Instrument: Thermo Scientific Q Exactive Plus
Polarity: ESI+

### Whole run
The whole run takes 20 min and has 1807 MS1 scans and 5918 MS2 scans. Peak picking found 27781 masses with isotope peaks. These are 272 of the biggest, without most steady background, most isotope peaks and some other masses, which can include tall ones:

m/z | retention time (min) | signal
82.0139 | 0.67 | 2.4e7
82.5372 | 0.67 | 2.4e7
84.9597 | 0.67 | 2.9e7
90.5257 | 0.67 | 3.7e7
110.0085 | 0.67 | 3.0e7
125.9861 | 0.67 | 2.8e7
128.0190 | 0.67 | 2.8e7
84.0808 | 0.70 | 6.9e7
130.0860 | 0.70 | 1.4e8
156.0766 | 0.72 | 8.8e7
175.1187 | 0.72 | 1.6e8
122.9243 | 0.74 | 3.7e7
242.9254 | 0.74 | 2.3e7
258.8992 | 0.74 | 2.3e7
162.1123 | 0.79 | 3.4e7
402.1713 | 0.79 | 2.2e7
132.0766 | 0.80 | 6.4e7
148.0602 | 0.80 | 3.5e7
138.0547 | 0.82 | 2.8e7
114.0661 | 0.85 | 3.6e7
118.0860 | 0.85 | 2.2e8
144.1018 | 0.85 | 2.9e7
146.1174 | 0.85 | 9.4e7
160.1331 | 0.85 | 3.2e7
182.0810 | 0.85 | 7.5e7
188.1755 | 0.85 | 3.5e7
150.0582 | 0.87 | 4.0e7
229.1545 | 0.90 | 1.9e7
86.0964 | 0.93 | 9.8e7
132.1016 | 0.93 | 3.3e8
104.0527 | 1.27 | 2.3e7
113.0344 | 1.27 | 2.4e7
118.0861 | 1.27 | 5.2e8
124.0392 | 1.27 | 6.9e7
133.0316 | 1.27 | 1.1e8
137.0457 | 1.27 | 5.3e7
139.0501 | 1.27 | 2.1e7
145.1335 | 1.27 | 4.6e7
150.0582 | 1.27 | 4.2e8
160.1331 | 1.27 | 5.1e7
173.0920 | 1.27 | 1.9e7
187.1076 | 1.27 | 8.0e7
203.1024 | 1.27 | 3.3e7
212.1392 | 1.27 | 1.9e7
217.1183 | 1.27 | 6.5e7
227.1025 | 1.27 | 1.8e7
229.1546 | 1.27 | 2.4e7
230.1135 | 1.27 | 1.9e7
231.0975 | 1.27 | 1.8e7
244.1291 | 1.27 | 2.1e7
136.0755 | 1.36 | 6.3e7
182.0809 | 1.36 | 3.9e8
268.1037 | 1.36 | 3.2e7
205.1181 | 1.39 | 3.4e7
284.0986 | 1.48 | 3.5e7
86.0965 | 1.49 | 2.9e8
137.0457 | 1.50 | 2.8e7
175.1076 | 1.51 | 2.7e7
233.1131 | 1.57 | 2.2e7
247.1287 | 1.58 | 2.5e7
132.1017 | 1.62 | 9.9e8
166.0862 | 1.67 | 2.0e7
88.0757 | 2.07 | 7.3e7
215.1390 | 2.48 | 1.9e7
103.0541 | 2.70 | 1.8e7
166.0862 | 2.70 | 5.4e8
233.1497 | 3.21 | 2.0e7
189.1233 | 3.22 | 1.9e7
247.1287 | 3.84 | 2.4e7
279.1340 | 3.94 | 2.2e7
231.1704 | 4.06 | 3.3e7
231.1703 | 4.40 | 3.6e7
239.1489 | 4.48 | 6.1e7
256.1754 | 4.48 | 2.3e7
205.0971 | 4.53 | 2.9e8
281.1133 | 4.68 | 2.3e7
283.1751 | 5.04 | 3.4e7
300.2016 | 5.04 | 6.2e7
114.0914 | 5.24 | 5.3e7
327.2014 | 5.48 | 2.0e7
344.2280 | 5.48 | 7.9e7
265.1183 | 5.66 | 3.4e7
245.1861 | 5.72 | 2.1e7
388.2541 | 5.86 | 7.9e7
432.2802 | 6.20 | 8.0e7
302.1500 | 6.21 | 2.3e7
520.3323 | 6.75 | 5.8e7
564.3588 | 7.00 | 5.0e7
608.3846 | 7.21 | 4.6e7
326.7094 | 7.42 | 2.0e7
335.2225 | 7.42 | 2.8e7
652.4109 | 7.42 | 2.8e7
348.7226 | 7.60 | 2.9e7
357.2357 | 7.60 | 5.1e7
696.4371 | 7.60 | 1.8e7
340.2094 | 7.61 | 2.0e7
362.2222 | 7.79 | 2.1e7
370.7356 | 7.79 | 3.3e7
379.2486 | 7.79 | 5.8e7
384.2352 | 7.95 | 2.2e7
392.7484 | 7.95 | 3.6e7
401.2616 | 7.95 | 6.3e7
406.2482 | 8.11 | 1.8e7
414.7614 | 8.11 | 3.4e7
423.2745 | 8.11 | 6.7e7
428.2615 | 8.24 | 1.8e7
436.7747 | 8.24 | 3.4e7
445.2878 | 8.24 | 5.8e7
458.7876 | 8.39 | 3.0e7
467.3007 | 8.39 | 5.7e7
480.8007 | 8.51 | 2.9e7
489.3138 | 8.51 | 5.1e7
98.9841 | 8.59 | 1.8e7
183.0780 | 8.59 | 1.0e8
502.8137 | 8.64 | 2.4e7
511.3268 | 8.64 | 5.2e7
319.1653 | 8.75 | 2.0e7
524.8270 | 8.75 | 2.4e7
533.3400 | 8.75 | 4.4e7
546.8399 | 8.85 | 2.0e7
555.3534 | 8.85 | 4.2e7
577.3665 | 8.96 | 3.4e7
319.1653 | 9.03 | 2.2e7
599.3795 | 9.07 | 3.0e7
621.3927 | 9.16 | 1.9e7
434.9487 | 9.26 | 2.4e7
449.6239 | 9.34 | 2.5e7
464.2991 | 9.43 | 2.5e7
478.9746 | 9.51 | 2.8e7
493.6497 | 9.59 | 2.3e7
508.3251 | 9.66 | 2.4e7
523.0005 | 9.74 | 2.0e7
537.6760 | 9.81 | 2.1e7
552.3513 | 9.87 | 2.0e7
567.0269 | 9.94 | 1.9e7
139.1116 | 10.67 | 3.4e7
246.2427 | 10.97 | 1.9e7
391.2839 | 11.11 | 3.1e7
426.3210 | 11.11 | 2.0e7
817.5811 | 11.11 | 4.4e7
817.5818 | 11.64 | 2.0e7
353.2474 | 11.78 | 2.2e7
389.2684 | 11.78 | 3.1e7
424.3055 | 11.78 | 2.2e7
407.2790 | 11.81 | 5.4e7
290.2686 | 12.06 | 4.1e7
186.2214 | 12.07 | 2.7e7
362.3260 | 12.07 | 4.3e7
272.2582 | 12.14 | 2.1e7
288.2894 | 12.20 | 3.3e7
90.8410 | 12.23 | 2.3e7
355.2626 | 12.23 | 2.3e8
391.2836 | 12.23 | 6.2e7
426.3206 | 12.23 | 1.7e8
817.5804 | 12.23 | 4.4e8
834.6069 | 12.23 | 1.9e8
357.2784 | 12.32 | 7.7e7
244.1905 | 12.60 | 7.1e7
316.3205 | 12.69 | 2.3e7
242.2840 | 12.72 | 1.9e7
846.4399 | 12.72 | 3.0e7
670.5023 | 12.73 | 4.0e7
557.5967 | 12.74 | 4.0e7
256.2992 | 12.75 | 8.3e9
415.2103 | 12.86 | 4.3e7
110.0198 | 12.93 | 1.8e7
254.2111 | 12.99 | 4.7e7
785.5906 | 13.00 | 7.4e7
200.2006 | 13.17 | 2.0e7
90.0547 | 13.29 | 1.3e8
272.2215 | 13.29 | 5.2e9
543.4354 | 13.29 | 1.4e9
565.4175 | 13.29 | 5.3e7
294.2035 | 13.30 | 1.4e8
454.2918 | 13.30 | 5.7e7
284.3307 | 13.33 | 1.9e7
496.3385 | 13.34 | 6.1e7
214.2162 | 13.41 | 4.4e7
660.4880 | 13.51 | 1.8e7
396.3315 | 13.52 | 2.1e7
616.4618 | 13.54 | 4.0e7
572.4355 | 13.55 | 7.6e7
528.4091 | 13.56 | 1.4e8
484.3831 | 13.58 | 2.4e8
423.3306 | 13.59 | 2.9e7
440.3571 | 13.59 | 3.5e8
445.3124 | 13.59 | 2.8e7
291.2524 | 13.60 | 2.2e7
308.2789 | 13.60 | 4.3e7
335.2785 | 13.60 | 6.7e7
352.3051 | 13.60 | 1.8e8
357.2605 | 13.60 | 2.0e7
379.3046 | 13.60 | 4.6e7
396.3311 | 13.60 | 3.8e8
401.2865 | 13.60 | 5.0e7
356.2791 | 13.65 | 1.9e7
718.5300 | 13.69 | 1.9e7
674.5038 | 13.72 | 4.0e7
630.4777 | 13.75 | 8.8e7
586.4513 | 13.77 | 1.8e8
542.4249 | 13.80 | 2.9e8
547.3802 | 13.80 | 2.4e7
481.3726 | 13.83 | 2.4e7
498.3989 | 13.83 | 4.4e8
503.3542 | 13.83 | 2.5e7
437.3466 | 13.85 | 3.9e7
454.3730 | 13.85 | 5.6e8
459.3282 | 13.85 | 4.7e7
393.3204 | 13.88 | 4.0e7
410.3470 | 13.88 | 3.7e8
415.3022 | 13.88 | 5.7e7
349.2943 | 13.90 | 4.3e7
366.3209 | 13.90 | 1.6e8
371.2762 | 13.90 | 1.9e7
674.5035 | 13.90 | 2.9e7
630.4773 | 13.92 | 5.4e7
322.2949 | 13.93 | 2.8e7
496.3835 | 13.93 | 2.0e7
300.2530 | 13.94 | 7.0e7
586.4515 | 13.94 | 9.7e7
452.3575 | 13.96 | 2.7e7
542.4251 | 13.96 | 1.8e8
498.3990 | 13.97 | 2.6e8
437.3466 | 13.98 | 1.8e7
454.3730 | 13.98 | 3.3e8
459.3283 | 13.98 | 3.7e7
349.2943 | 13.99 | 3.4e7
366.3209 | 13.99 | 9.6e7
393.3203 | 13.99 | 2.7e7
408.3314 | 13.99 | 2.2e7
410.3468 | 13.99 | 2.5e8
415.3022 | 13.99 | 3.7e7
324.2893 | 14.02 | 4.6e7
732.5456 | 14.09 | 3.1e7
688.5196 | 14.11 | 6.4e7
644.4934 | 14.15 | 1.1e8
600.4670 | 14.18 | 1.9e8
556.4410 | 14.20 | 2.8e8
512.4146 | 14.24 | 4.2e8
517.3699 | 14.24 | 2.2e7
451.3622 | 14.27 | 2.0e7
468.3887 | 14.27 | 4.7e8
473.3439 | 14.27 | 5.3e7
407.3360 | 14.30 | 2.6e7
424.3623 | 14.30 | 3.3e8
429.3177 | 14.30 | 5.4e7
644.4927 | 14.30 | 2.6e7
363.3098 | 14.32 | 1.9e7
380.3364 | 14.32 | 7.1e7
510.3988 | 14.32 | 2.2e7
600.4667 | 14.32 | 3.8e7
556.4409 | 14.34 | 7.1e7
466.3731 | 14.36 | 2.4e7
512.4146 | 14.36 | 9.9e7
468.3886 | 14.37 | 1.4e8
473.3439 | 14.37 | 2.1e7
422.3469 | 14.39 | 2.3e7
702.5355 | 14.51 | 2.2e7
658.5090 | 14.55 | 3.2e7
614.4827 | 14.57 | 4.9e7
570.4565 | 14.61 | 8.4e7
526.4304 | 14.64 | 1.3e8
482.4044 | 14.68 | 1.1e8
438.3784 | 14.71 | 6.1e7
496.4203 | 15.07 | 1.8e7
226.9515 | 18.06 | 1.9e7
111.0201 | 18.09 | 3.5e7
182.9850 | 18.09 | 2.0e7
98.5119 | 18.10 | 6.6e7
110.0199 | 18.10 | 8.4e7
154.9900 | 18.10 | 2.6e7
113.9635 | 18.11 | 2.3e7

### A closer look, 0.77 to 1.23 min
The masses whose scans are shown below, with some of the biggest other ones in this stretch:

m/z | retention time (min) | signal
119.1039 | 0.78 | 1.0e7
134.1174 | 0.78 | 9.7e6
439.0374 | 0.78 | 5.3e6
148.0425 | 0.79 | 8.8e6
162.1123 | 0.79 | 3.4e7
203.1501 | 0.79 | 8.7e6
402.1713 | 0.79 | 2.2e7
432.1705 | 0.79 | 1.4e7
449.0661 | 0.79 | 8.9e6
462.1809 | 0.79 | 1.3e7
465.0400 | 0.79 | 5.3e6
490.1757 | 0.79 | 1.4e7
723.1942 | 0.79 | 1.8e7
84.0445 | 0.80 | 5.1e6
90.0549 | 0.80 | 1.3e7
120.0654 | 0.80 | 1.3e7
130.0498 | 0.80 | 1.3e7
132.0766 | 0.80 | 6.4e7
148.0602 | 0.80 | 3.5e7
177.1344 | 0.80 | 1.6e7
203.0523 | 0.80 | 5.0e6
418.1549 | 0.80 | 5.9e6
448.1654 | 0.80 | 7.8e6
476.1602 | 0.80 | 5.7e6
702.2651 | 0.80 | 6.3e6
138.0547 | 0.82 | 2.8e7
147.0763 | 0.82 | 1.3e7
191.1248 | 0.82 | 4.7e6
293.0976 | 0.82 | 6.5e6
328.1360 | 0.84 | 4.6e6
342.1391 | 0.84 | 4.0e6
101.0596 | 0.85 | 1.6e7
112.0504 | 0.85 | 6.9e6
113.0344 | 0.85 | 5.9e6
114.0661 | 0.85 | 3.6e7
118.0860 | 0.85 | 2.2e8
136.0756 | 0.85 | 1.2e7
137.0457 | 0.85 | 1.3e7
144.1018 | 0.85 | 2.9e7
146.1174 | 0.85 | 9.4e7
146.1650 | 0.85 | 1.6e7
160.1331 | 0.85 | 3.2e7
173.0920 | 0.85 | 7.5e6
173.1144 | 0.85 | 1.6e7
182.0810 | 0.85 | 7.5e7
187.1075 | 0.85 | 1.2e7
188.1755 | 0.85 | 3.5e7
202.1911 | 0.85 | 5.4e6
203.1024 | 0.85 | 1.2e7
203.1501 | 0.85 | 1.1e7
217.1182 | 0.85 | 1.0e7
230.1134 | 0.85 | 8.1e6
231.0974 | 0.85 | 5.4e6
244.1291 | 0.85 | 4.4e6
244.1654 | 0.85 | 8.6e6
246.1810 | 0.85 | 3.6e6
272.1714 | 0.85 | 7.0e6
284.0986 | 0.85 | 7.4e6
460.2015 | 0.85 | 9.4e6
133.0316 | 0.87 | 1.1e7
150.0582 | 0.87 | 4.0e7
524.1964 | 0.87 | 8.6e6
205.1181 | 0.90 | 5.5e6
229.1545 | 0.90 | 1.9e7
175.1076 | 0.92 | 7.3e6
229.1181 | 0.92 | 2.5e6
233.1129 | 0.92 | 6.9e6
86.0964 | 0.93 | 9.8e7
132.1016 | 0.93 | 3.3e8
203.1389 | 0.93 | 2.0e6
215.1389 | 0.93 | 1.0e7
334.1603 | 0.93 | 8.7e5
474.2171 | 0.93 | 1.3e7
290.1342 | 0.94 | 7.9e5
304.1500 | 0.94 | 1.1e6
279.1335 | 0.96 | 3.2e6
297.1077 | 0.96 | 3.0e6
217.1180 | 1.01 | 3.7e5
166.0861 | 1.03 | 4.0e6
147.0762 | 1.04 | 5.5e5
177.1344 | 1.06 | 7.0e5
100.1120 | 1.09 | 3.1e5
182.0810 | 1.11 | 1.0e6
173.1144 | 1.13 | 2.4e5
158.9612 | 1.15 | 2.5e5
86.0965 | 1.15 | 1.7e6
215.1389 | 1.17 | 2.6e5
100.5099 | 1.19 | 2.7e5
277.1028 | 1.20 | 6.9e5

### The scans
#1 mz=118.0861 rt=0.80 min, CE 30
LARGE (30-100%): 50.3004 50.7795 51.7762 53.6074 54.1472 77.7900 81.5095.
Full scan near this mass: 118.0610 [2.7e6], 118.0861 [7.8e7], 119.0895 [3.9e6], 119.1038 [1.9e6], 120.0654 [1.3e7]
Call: Best ion formula, uncertain: C5H12NO2+. A better scan would help confirm this. Some main peaks are unassigned, so the spectrum may be mixed.

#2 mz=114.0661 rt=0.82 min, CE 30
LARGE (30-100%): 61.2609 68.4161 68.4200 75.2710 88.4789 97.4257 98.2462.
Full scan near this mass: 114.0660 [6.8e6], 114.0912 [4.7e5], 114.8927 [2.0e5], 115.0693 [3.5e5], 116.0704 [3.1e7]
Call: Best ion formula, uncertain: C4H8N3O+. May be an in-source fragment. Some main peaks are unassigned, so the spectrum may be mixed.

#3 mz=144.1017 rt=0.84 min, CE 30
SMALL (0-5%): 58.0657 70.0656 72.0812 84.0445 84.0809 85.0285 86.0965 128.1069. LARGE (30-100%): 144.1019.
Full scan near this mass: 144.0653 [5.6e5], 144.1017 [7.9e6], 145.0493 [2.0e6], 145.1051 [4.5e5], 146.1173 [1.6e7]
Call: The ion is C7H14NO2+.
Peaks: 58.0657 C3H8N+ loss of C4H6O2; 70.0656 C4H8N+ loss of C3H6O2; 72.0812 C4H10N+ loss of C3H4O2; 84.0445 C4H6NO+ loss of C3H8O; 84.0809 C5H10N+ loss of C2H4O2; 85.0285 C4H5O2+ loss of C3H9N; 86.0965 C5H12N+ loss of C2H2O2; 144.1019 C7H14NO2+ precursor

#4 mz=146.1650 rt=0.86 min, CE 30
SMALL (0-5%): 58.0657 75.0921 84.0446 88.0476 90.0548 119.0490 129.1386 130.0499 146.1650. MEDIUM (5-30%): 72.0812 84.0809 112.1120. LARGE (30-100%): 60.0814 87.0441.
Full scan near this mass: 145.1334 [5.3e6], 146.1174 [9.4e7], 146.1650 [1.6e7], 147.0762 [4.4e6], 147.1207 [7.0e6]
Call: The ion is C7H20N3+. The spectrum may be mixed.

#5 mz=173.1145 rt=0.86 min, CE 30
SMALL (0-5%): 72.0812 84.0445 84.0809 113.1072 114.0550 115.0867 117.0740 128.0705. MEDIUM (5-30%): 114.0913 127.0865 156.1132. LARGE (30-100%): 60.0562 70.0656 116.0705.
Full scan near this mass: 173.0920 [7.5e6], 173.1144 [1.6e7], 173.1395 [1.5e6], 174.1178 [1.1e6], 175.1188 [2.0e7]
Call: Small ions: 156.1132 C7H14N3O+, 127.0865 C6H11N2O+, 116.0705 C5H10NO2+, 114.0913 C6H12NO+. No confident formula. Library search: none.

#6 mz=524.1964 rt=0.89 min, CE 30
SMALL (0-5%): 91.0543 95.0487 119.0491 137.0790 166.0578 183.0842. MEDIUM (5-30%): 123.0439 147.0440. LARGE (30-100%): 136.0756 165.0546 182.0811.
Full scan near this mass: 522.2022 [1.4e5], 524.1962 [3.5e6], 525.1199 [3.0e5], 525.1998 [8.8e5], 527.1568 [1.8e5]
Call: Small ions: 136.0756 C8H10NO+, 123.0439 C7H7O2+. No confident formula. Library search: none.

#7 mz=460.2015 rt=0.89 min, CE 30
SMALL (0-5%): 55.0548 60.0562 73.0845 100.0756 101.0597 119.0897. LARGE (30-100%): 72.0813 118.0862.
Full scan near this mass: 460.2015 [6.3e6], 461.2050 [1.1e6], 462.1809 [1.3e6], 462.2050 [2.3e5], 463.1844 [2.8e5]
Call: Small ions: 118.0862 C5H12NO2+, 72.0813 C4H10N+. Candidate ion formulas, none certain: C17H34NO13+ 0.49; C30H26N3O2+ 0.46. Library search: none.

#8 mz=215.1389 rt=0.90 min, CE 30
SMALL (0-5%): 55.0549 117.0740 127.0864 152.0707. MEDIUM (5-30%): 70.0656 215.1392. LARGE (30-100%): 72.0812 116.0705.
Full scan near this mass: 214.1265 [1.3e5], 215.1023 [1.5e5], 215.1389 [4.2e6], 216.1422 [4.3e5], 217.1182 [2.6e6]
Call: [M+H]+, C10H18N2O3, CC(C)C(N)C(=O)N1CCCC1C(=O)O, Valylproline [level 2].
Peaks: 55.0549 C4H7+ loss of C6H12N2O3; 70.0656 C4H8N+ pyrrolinium (proline/pyrrolidine immonium); 72.0812 C4H10N+ valine immonium; 116.0705 C5H10NO2+ from *N1CCCC1C(=O)O; 127.0864 C6H11N2O+ loss of C4H8O2; 152.0707 C8H10NO2+; 215.1392 C10H19N2O3+ precursor

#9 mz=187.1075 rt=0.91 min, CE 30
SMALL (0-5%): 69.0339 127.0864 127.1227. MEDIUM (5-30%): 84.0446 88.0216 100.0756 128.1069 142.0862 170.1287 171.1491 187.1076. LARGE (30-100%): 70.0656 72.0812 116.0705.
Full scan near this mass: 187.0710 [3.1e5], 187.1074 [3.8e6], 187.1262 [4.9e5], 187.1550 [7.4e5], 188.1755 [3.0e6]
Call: The ion is C8H15N2O3+. May be an in-source fragment.
Peaks: 70.0656 C4H8N+ loss of C4H7NO3; 72.0812 C4H10N+ loss of C4H5NO3; 84.0446 C4H6NO+ loss of C4H9NO2; 100.0756 C5H10NO+ loss of C3H5NO2; 116.0705 C5H10NO2+ loss of C3H5NO; 128.1069 C7H14NO+ loss of CHNO2; 142.0862 C7H12NO2+ loss of CH3NO; 187.1076 C8H15N2O3+ precursor

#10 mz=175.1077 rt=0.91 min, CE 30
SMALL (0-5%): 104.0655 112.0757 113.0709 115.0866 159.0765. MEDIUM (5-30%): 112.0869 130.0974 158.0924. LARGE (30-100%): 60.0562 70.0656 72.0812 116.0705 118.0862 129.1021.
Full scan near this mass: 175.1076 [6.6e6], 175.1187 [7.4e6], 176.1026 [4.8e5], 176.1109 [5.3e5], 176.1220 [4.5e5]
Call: [M+H]+ of C7H14N2O3. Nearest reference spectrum Gly-Val, CC(C)C(NC(=O)CN)C(=O)O; the fit is partial, so an isomer is as likely.
Peaks: 70.0656 C4H8N+ loss of C3H7NO3; 72.0812 C4H10N+ loss of C3H5NO3; 113.0709 C5H9N2O+ loss of C2H6O2; 115.0866 C5H11N2O+ loss of C2H4O2; 116.0705 C5H10NO2+ loss of C2H5NO; 118.0862 C5H12NO2+ loss of C2H3NO; 129.1021 C6H13N2O+ loss of CH2O2; 159.0765 C6H11N2O3+ loss of CH4

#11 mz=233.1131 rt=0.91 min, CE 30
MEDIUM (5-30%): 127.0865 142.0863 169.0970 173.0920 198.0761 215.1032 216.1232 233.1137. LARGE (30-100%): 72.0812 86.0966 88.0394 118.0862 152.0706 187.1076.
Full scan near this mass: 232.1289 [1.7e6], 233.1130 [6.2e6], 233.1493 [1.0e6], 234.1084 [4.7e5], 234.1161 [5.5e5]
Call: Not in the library, but it fragments like aspartylleucine (CC(C)CC(NC(=O)C(N)CC(=O)O)C(=O)O) offset by -14.0157 = -CH2. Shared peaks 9, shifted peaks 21. So [M+H]+ of C9H16N2O5. Likely change: one CH2 fewer (demethylated form or lower homolog). The link is tentative.
Peaks: 72.0812 C4H10N+ loss of C5H7NO5; 86.0966 C5H12N+ loss of C4H5NO5; 88.0394 C3H6NO2+ loss of C6H11NO3; 118.0862 C5H12NO2+ loss of C4H5NO3; 127.0865 C6H11N2O+ loss of C3H6O4; 142.0863 C7H12NO2+ loss of C2H5NO3; 152.0706 C8H10NO2+; 169.0970 C8H13N2O2+ loss of CH2O2 + H2O; 173.0920 C7H13N2O3+ loss of C2H4O2; 187.1076 C8H15N2O3+ loss of CH2O2; 198.0761 C9H12NO4+ loss of H2O + NH3; 215.1032 C9H15N2O4+ loss of H2O; 233.1137 C9H17N2O5+ precursor

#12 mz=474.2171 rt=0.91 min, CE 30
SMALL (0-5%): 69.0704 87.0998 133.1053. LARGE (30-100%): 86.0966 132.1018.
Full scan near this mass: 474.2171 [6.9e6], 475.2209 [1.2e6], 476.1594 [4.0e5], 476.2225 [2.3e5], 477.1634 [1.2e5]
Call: Small ions: 132.1018 C6H14NO2+, 86.0966 C5H12N+. Candidate ion formulas, none certain: C18H36NO13+ 0.76; C31H28N3O2+ 0.11. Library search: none.

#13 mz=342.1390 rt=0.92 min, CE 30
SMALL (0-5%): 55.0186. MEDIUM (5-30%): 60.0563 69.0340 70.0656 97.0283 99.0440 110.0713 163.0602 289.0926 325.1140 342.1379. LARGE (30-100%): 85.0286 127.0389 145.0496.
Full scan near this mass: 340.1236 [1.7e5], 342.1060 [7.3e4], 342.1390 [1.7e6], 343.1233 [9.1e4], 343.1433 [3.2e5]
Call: The ion is C12H24NO10+.
Peaks: 55.0186 C3H3O+; 69.0340 C4H5O+; 85.0286 C4H5O2+; 97.0283 C5H5O2+; 99.0440 C5H7O2+; 127.0389 C6H7O3+; 145.0496 C6H9O4+ loss of C6H15NO6; 163.0602 C6H11O5+ loss of C6H13NO5; 289.0926 C12H17O8+ loss of 2 H2O + NH3; 325.1140 C12H21O10+ loss of NH3; 342.1379 C12H24NO10+ precursor

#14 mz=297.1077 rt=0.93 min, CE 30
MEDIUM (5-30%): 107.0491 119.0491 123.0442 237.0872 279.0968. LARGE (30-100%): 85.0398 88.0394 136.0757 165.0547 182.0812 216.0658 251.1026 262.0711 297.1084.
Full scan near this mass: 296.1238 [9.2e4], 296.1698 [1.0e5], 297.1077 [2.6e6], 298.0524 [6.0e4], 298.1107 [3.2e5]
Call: Tentatively Aspartyltyrosine, NC(CC(=O)O)C(=O)NC(Cc1ccc(O)cc1)C(=O)O or a related isomer (C13H16N2O6, [M+H]+).
Possible structures for C13H16N2O6 [M+H]+ (probability): Aspartyltyrosine, NC(CC(=O)O)C(=O)NC(Cc1ccc(O)cc1)C(=O)O: 42%; NC(CC(=O)NC(Cc1ccc(O)cc1)C(=O)O)C(=O)O: 4%; something else: 54%
Peaks: 85.0398 C3H5N2O+; 88.0394 C3H6NO2+; 107.0491 C7H7O+ loss of C6H10N2O5; 119.0491 C8H7O+ loss of C5H10N2O5; 123.0442 C7H7O2+ loss of C6H10N2O4; 136.0757 C8H10NO+ loss of C5H7NO5; 165.0547 C9H9O3+ loss of C4H8N2O3; 182.0812 C9H12NO3+ loss of C4H5NO3; 216.0658 C12H10NO3+; 237.0872 C11H13N2O4+ loss of C2H4O2; 251.1026 C12H15N2O4+ loss of CH2O2; 262.0711 C13H12NO5+ loss of H2O + NH3; 279.0968 C13H15N2O5+ loss of H2O; 297.1084 C13H17N2O6+ precursor

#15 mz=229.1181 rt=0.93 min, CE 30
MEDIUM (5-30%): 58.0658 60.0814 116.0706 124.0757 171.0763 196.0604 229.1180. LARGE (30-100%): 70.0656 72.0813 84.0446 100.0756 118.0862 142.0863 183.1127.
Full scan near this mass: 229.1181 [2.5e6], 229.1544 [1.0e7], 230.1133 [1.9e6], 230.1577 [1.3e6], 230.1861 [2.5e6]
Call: The ion is C10H17N2O4+. Class: Carboxylic acids and derivatives.
Peaks: 58.0658 C3H8N+ loss of C7H9NO4; 60.0814 C3H10N+ loss of C7H7NO4; 70.0656 C4H8N+ loss of C6H9NO4; 72.0813 C4H10N+ loss of C6H7NO4; 84.0446 C4H6NO+ loss of C6H11NO3; 100.0756 C5H10NO+ loss of C5H7NO3; 116.0706 C5H10NO2+ loss of C5H7NO2; 118.0862 C5H12NO2+ loss of C5H5NO2; 124.0757 C7H10NO+ loss of C3H7NO3; 142.0863 C7H12NO2+ loss of C3H5NO2; 171.0763 C7H11N2O3+ loss of C3H6O; 183.1127 C9H15N2O2+ loss of CH2O2; 229.1180 C10H17N2O4+ precursor

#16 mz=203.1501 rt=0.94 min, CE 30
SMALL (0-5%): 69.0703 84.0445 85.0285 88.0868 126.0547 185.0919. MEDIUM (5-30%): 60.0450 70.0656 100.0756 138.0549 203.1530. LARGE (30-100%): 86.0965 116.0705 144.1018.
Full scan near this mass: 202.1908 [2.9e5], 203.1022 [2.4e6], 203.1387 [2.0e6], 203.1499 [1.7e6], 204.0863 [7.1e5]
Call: Ion C8H19N4O2+, likely [M+H]+ of C8H18N4O2; structure open. The spectrum may be mixed.
Peaks: 60.0450 C2H6NO+ loss of C6H13N3O; 70.0656 C4H8N+ loss of C4H11N3O2; 84.0445 C4H6NO+ loss of C4H13N3O; 86.0965 C5H12N+ loss of C3H7N3O2; 88.0868 C3H10N3+ loss of C5H9NO2; 100.0756 C5H10NO+ loss of C3H9N3O; 116.0705 C5H10NO2+ loss of C3H9N3; 144.1018 C7H14NO2+ loss of CH5N3

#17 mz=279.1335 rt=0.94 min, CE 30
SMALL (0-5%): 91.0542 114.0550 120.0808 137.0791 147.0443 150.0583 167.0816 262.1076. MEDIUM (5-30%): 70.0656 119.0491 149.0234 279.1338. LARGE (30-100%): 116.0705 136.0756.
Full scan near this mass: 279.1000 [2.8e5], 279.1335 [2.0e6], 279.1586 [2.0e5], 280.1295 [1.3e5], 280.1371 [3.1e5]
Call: Ion C14H19N2O4+, likely [M+H]+ of C14H18N2O4; structure open. Class: Carboxylic acids and derivatives.
Peaks: 70.0656 C4H8N+; 91.0542 C7H7+ loss of C7H12N2O4; 114.0550 C5H8NO2+ loss of C9H11NO2; 116.0705 C5H10NO2+ loss of C9H9NO2; 119.0491 C8H7O+ loss of C6H12N2O3; 120.0808 C8H10N+ loss of C6H9NO4; 136.0756 C8H10NO+ loss of C6H9NO3; 149.0234 C8H5O3+ loss of C6H14N2O; 279.1338 C14H19N2O4+ precursor

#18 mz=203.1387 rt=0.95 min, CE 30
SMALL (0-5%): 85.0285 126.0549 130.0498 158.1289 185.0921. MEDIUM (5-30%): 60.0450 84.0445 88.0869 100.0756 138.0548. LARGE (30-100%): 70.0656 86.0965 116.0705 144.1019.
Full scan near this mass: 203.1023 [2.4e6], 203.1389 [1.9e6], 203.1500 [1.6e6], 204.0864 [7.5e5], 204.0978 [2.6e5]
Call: Ion C9H19N2O3+, likely [M+H]+ of C9H18N2O3; structure open. The spectrum may be mixed.
Peaks: 60.0450 C2H6NO+ loss of C7H13NO2; 70.0656 C4H8N+ loss of C5H11NO3; 84.0445 C4H6NO+ loss of C5H13NO2; 86.0965 C5H12N+ loss of C4H7NO3; 100.0756 C5H10NO+ loss of C4H9NO2; 116.0705 C5H10NO2+ loss of C4H9NO; 126.0549 C6H8NO2+; 144.1019 C7H14NO2+ loss of C2H5NO

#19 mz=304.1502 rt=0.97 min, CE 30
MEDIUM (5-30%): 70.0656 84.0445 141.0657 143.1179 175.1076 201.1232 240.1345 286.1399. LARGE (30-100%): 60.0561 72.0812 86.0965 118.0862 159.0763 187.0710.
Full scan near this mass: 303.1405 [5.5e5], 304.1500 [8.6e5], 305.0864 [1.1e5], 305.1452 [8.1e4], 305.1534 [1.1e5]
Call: Ion C12H22N3O6+, likely [M+H]+ of C12H21N3O6; structure open.
Possible structures for C12H21N3O6 [M+H]+ (probability): Asp-Ala-Val, CC(NC(=O)C(N)CC(=O)O)C(=O)NC(C(=O)O)C(C)C: 13%; something else: 87%
Peaks: 70.0656 C4H8N+; 72.0812 C4H10N+; 84.0445 C4H6NO+; 86.0965 C5H12N+; 118.0862 C5H12NO2+ loss of C7H10N2O4; 141.0657 C6H9N2O2+ loss of C6H13NO4; 143.1179 C7H15N2O+ loss of C5H7NO5; 159.0763 C6H11N2O3+ loss of C6H11NO3; 175.1076 C7H15N2O3+ loss of C5H7NO3; 187.0710 C7H11N2O4+ loss of C5H11NO2; 201.1232 C9H17N2O3+ loss of C3H5NO3; 240.1345 C11H18N3O3+ loss of CH2O2 + H2O; 286.1399 C12H20N3O5+ loss of H2O

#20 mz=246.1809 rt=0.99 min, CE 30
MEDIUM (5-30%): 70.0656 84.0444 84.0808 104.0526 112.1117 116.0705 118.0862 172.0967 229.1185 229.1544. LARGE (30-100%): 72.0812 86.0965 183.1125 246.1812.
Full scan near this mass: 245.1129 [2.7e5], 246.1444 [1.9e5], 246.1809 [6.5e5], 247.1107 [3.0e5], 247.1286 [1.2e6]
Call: Ion C11H24N3O3+, likely [M+H]+ of C11H23N3O3; structure open. Class: Carboxylic acids and derivatives.
Possible structures for C11H23N3O3 [M+H]+ (probability): N8-succinylspermidine, NCCCNCCCCNC(=O)CCC(=O)O: 45%; something else: 55%
Peaks: 70.0656 C4H8N+ loss of C7H16N2O3; 72.0812 C4H10N+ loss of C7H14N2O3; 84.0444 C4H6NO+ loss of C7H18N2O2; 84.0808 C5H10N+ loss of C6H14N2O3; 86.0965 C5H12N+ loss of C6H12N2O3; 112.1117 C7H14N+ loss of C4H10N2O3; 116.0705 C5H10NO2+ loss of C6H14N2O; 118.0862 C5H12NO2+ loss of C6H12N2O; 172.0967 C8H14NO3+ loss of C3H10N2; 183.1125 C9H15N2O2+; 229.1544 C11H21N2O3+ loss of NH3; 246.1812 C11H24N3O3+ precursor

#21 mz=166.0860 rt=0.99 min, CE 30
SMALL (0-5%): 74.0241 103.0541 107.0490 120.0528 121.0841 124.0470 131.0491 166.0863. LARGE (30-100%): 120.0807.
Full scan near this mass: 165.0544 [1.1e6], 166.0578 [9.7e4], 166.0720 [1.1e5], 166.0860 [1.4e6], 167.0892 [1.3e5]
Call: C9H11NO2, seen as [M+H]+; assigned to Phenylalanine, NC(Cc1ccccc1)C(=O)O.
Possible structures for C9H11NO2 [M+H]+ (probability): Phenylalanine, NC(Cc1ccccc1)C(=O)O: 93%; something else: 7%
Peaks: 120.0807 C8H10N+ phenylalanine immonium; 166.0863 C9H12NO2+ precursor

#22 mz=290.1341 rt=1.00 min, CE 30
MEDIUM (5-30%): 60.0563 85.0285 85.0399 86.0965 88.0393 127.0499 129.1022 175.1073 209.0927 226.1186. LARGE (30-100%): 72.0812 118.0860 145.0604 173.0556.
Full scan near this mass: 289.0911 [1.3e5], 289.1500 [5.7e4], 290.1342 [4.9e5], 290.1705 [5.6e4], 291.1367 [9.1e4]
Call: Ion C11H20N3O6+, likely [M+H]+ of C11H19N3O6; structure open.
Possible structures for C11H19N3O6 [M+H]+ (probability): Asp-Gly-Val, CC(C)C(NC(=O)CNC(=O)C(N)CC(=O)O)C(=O)O: 25%; something else: 75%
Peaks: 72.0812 C4H10N+; 85.0285 C4H5O2+; 85.0399 C3H5N2O+; 86.0965 C5H12N+; 88.0393 C3H6NO2+; 118.0860 C5H12NO2+ loss of C6H8N2O4; 127.0499 C5H7N2O2+ loss of C6H13NO4; 129.1022 C6H13N2O+ loss of C5H7NO5; 145.0604 C5H9N2O3+ loss of C6H11NO3; 173.0556 C6H9N2O4+ loss of C5H11NO2; 175.1073 C7H15N2O3+ loss of C4H5NO3; 209.0927 C10H13N2O3+; 226.1186 C10H16N3O3+ loss of CH2O2 + H2O

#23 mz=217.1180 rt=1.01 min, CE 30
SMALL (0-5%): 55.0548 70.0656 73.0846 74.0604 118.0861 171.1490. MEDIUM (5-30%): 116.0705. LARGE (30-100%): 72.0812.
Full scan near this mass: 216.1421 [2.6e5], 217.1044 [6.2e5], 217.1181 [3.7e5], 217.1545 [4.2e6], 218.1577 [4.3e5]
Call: Ion C9H17N2O4+, likely [M+H]+ of C9H16N2O4; structure open.
Peaks: 55.0548 C4H7+ loss of C5H10N2O4; 72.0812 C4H10N+ loss of C5H7NO4; 116.0705 C5H10NO2+ loss of C4H7NO2

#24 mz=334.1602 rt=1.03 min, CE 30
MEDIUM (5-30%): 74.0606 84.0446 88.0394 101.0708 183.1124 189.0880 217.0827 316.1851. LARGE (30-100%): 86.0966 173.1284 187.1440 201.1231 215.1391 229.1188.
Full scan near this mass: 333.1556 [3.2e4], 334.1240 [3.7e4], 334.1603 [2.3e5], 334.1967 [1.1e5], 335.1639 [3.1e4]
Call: Ion C13H24N3O7+, likely [M+H]+ of C13H23N3O7; structure open.
Peaks: 74.0606 C3H8NO+; 84.0446 C4H6NO+; 86.0966 C5H12N+; 88.0394 C3H6NO2+; 101.0708 C4H9N2O+; 173.1284 C8H17N2O2+ loss of C5H7NO5; 183.1124 C9H15N2O2+ loss of C4H9NO5; 187.1440 C9H19N2O2+ loss of C4H5NO5; 201.1231 C9H17N2O3+ loss of C4H7NO4; 215.1391 C10H19N2O3+ loss of C3H5NO4; 217.0827 C8H13N2O5+ loss of C5H11NO2; 229.1188 C10H17N2O4+ loss of C3H7NO3

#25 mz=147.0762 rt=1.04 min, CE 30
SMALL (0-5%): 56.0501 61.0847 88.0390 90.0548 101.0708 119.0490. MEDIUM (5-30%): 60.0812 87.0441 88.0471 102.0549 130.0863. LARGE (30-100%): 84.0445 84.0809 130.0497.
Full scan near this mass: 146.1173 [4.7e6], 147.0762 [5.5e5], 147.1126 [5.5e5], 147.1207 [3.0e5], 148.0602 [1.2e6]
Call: Likely Glutamine, NC(=O)CCC(N)C(=O)O (C5H10N2O3, [M+H]+). The spectrum may be mixed.
Possible structures for C5H10N2O3 [M+H]+ (probability): Glutamine, NC(=O)CCC(N)C(=O)O: 87%; something else: 13%
Peaks: 60.0812 C3H10N+ loss of C2HNO3; 84.0445 C4H6NO+ loss of CH5NO2; 87.0441 C4H7O2+ loss of CH4N2O; 102.0549 C4H8NO2+ loss of CH3NO; 130.0497 C5H8NO3+ loss of NH3

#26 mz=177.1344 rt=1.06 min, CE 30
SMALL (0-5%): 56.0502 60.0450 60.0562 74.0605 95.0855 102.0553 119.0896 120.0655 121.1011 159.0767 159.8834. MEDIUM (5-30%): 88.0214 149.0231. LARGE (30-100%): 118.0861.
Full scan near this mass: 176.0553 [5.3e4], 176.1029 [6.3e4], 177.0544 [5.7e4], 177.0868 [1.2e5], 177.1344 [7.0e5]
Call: Ion C6H17N4O2+, likely [M+H]+ of C6H16N4O2; structure open.
Possible structures for C6H16N4O2 [M+H]+ (probability): NC(N)=NCCNCC(O)CO (in silico): 15%; 2-[(4S)-4-amino-5,5-dihydroxypentyl]guanidine, NC(N)=NCCCC(N)C(O)O: 6%; something else: 79%
Peaks: 118.0861 C5H12NO2+ loss of CH5N3

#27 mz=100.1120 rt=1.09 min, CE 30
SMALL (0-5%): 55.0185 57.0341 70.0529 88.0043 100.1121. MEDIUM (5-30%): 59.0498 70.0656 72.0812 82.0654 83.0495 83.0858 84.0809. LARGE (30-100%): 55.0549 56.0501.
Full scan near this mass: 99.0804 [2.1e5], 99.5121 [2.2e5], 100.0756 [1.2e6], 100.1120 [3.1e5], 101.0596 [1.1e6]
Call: Ion C6H14N+, likely [M+H]+ of C6H13N; structure open.
Possible structures for C6H13N [M+H]+ (probability): Cyclohexylamine, NC1CCCCC1: 43%; something else: 57%
Peaks: 55.0549 C4H7+ loss of C2H7N; 56.0501 C3H6N+ loss of C3H8; 70.0656 C4H8N+ loss of C2H6; 72.0812 C4H10N+ loss of C2H4; 83.0858 C6H11+ loss of NH3; 84.0809 C5H10N+ loss of CH4; 100.1121 C6H14N+ precursor

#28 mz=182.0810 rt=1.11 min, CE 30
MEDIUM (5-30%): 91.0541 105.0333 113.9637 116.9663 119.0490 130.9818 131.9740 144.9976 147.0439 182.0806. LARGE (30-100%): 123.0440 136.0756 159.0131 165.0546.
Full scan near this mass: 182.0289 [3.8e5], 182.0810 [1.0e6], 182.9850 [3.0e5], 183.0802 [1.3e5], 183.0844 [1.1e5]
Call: Likely Tyrosine, NC(Cc1ccc(O)cc1)C(=O)O (C9H11NO3, [M+H]+). Class: Carboxylic acids and derivatives.
Possible structures for C9H11NO3 [M+H]+ (probability): Tyrosine, NC(Cc1ccc(O)cc1)C(=O)O: 86%; something else: 14%
Peaks: 91.0541 C7H7+ benzyl/tropylium; 105.0333 C7H5O+ loss of C2H7NO2; 119.0490 C8H7O+ loss of CH5NO2; 123.0440 C7H7O2+ loss of C2H5NO; 136.0756 C8H10NO+ tyrosine immonium; 147.0439 C9H7O2+ loss of H2O + NH3; 165.0546 C9H9O3+ loss of NH3; 182.0806 C9H12NO3+ precursor

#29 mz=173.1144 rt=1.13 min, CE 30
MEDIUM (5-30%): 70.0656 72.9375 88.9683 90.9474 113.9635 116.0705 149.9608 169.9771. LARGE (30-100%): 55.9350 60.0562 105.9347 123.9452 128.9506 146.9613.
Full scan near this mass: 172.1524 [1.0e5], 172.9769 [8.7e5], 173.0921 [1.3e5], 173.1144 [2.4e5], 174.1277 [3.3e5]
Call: Small ions: 116.0705 C5H10NO2+. No confident formula. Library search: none. The spectrum may be mixed.

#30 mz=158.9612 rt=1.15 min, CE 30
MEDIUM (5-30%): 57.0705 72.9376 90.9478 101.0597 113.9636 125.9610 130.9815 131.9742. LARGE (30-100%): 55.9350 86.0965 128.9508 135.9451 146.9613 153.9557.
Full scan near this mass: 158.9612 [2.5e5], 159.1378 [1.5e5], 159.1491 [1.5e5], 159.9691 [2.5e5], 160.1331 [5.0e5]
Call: Likely inorganic or metal-containing ion. The spectrum may be mixed.

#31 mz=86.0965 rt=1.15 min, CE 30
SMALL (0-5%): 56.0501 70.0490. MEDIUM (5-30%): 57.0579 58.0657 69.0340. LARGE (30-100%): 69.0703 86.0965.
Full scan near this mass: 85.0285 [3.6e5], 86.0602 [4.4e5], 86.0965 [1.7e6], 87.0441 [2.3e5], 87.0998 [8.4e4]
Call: Ion C5H12N+, likely [M+H]+ of C5H11N; structure open.
Peaks: 56.0501 C3H6N+ loss of C2H6; 58.0657 C3H8N+ loss of C2H4; 69.0703 C5H9+ loss of NH3; 86.0965 C5H12N+ precursor

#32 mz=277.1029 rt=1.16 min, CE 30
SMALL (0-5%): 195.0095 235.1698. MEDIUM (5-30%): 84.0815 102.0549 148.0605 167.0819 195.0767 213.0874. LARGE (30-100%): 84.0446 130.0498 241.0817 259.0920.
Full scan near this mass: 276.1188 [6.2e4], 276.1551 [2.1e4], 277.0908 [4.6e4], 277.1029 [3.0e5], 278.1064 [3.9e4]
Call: Ion C10H17N2O7+, likely [M+H]+ of C10H16N2O7; structure open. Class: Carboxylic acids and derivatives.
Possible structures for C10H16N2O7 [M+H]+ (probability): Glu-glu, NC(CCC(=O)O)C(=O)NC(CCC(=O)O)C(=O)O: 19%; .gamma.-Glutamyl-L-glutamic Acid, NC(CCC(=O)NC(CCC(=O)O)C(=O)O)C(=O)O: 4%; something else: 77%
Peaks: 84.0446 C4H6NO+ loss of C6H11NO6; 84.0815 C5H10N+ loss of C5H7NO7; 102.0549 C4H8NO2+ loss of C6H9NO5; 130.0498 C5H8NO3+ loss of C5H9NO4; 148.0605 C5H10NO4+ loss of C5H7NO3; 167.0819 C8H11N2O2+ loss of C2H6O5; 195.0767 C9H11N2O3+; 213.0874 C9H13N2O4+ loss of CH2O2 + H2O; 241.0817 C10H13N2O5+ loss of 2 H2O; 259.0920 C10H15N2O6+ loss of H2O

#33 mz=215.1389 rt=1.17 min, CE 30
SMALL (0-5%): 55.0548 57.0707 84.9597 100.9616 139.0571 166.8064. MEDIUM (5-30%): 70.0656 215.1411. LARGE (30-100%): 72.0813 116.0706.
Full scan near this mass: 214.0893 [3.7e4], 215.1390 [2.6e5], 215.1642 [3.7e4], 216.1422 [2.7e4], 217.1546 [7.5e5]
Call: Tentatively Valylproline, CC(C)C(N)C(=O)N1CCCC1C(=O)O or a related isomer (C10H18N2O3, [M+H]+). Class: Carboxylic acids and derivatives.
Possible structures for C10H18N2O3 [M+H]+ (probability): Valylproline, CC(C)C(N)C(=O)N1CCCC1C(=O)O: 38%; something else: 62%
Peaks: 55.0548 C4H7+ loss of C6H12N2O3; 70.0656 C4H8N+ loss of C6H11NO3; 72.0813 C4H10N+ loss of C6H9NO3; 116.0706 C5H10NO2+ loss of C5H9NO; 215.1411 C10H19N2O3+ precursor

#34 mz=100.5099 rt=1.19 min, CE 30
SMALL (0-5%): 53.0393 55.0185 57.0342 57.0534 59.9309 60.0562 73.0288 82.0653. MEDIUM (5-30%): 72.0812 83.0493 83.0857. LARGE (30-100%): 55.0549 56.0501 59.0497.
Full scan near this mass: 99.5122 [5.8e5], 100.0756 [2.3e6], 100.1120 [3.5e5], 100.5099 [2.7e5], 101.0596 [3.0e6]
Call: No confident formula. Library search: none. The spectrum may be mixed.

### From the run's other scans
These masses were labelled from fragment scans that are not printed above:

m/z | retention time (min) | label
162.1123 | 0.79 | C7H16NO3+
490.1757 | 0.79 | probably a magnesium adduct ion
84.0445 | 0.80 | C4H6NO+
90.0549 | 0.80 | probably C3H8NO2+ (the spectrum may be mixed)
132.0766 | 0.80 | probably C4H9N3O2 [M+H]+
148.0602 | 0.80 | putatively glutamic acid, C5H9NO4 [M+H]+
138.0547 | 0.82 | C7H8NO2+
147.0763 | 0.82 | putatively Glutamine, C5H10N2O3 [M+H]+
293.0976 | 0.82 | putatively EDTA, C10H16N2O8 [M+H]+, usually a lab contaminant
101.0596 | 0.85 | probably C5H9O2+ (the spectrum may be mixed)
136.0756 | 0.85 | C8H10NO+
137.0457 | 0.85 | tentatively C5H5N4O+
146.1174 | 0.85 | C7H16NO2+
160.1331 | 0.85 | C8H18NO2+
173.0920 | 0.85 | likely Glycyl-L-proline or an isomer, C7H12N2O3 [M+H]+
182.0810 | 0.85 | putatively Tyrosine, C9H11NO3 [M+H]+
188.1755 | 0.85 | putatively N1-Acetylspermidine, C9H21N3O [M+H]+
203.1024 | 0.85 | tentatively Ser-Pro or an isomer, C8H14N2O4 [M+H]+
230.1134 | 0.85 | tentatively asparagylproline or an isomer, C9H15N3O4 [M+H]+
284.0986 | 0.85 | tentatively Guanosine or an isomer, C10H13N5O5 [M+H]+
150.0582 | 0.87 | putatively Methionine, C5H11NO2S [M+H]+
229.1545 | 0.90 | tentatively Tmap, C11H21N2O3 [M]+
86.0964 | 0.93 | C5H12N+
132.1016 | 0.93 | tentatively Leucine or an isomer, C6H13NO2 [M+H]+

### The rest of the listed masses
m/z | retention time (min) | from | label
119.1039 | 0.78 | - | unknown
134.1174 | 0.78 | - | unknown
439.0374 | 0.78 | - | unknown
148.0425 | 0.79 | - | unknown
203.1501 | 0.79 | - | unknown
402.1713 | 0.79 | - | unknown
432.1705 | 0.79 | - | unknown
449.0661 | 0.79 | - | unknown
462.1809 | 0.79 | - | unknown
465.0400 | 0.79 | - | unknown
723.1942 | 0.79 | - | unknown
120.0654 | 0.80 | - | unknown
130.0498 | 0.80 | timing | probably [M+H-NH3]+ of the molecule that gives 147.0763 (putatively Glutamine)
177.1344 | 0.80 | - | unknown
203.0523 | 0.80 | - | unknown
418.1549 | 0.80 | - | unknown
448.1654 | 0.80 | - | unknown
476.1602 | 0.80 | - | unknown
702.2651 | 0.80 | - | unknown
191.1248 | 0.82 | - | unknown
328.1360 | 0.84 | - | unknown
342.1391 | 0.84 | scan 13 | C12H24NO10+
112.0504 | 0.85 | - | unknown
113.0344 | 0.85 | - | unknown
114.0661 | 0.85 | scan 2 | tentatively C4H8N3O+ (the spectrum may be mixed)
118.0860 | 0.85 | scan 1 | tentatively C5H12NO2+ (the spectrum may be mixed)
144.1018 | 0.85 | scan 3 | C7H14NO2+
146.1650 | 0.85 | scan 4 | probably C7H20N3+ (the spectrum may be mixed)
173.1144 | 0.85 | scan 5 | unknown
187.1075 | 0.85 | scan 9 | C8H15N2O3+
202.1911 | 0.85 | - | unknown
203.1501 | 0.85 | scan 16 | probably C8H18N4O2 [M+H]+ (the spectrum may be mixed)
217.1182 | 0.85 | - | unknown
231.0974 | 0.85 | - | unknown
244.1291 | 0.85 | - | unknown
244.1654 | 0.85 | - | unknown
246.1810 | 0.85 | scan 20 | probably C11H23N3O3 [M+H]+
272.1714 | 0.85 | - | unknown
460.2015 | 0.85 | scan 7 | unknown
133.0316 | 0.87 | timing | probably [M+H-NH3]+ of the molecule that gives 150.0582 (putatively Methionine)
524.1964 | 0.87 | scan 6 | unknown
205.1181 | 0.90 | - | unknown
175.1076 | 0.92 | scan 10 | tentatively Gly-Val or an isomer, C7H14N2O3 [M+H]+
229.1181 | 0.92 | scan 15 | C10H17N2O4+
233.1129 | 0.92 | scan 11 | probably C9H16N2O5 [M+H]+
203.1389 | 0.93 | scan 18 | probably C9H18N2O3 [M+H]+ (the spectrum may be mixed)
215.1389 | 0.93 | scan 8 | putatively Valylproline, C10H18N2O3 [M+H]+
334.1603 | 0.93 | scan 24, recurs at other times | probably C13H23N3O7 [M+H]+ (perhaps background, or a peak's tail)
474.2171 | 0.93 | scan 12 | unknown
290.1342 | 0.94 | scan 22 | probably C11H19N3O6 [M+H]+
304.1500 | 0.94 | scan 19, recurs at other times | probably C12H21N3O6 [M+H]+ (perhaps background, or a peak's tail)
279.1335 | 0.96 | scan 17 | probably C14H18N2O4 [M+H]+
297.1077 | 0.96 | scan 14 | tentatively Aspartyltyrosine or an isomer, C13H16N2O6 [M+H]+
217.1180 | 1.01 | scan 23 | probably C9H16N2O4 [M+H]+
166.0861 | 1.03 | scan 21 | Phenylalanine, C9H11NO2 [M+H]+
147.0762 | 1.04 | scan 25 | likely Glutamine, C5H10N2O3 [M+H]+ (the spectrum may be mixed)
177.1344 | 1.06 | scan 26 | probably C6H16N4O2 [M+H]+
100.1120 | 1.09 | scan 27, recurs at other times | probably C6H13N [M+H]+ (perhaps background, or a peak's tail)
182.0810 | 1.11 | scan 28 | likely Tyrosine, C9H11NO3 [M+H]+
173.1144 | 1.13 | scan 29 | unknown
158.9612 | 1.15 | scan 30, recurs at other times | probably an inorganic or metal-containing ion (perhaps background, or a peak's tail)
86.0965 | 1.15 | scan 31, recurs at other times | probably C5H11N [M+H]+ (perhaps background, or a peak's tail)
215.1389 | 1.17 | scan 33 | tentatively Valylproline or an isomer, C10H18N2O3 [M+H]+
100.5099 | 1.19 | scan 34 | unknown
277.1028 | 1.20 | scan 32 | probably C10H16N2O7 [M+H]+

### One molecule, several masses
- At 0.82 min, 2 masses probably come from one molecule, putatively Glutamine (C5H10N2O3): 147.0763 [M+H]+ and 130.0498 [M+H-NH3]+.
- At 0.87 min, 2 masses probably come from one molecule, putatively Methionine (C5H11NO2S): 150.0582 [M+H]+ and 133.0316 [M+H-NH3]+.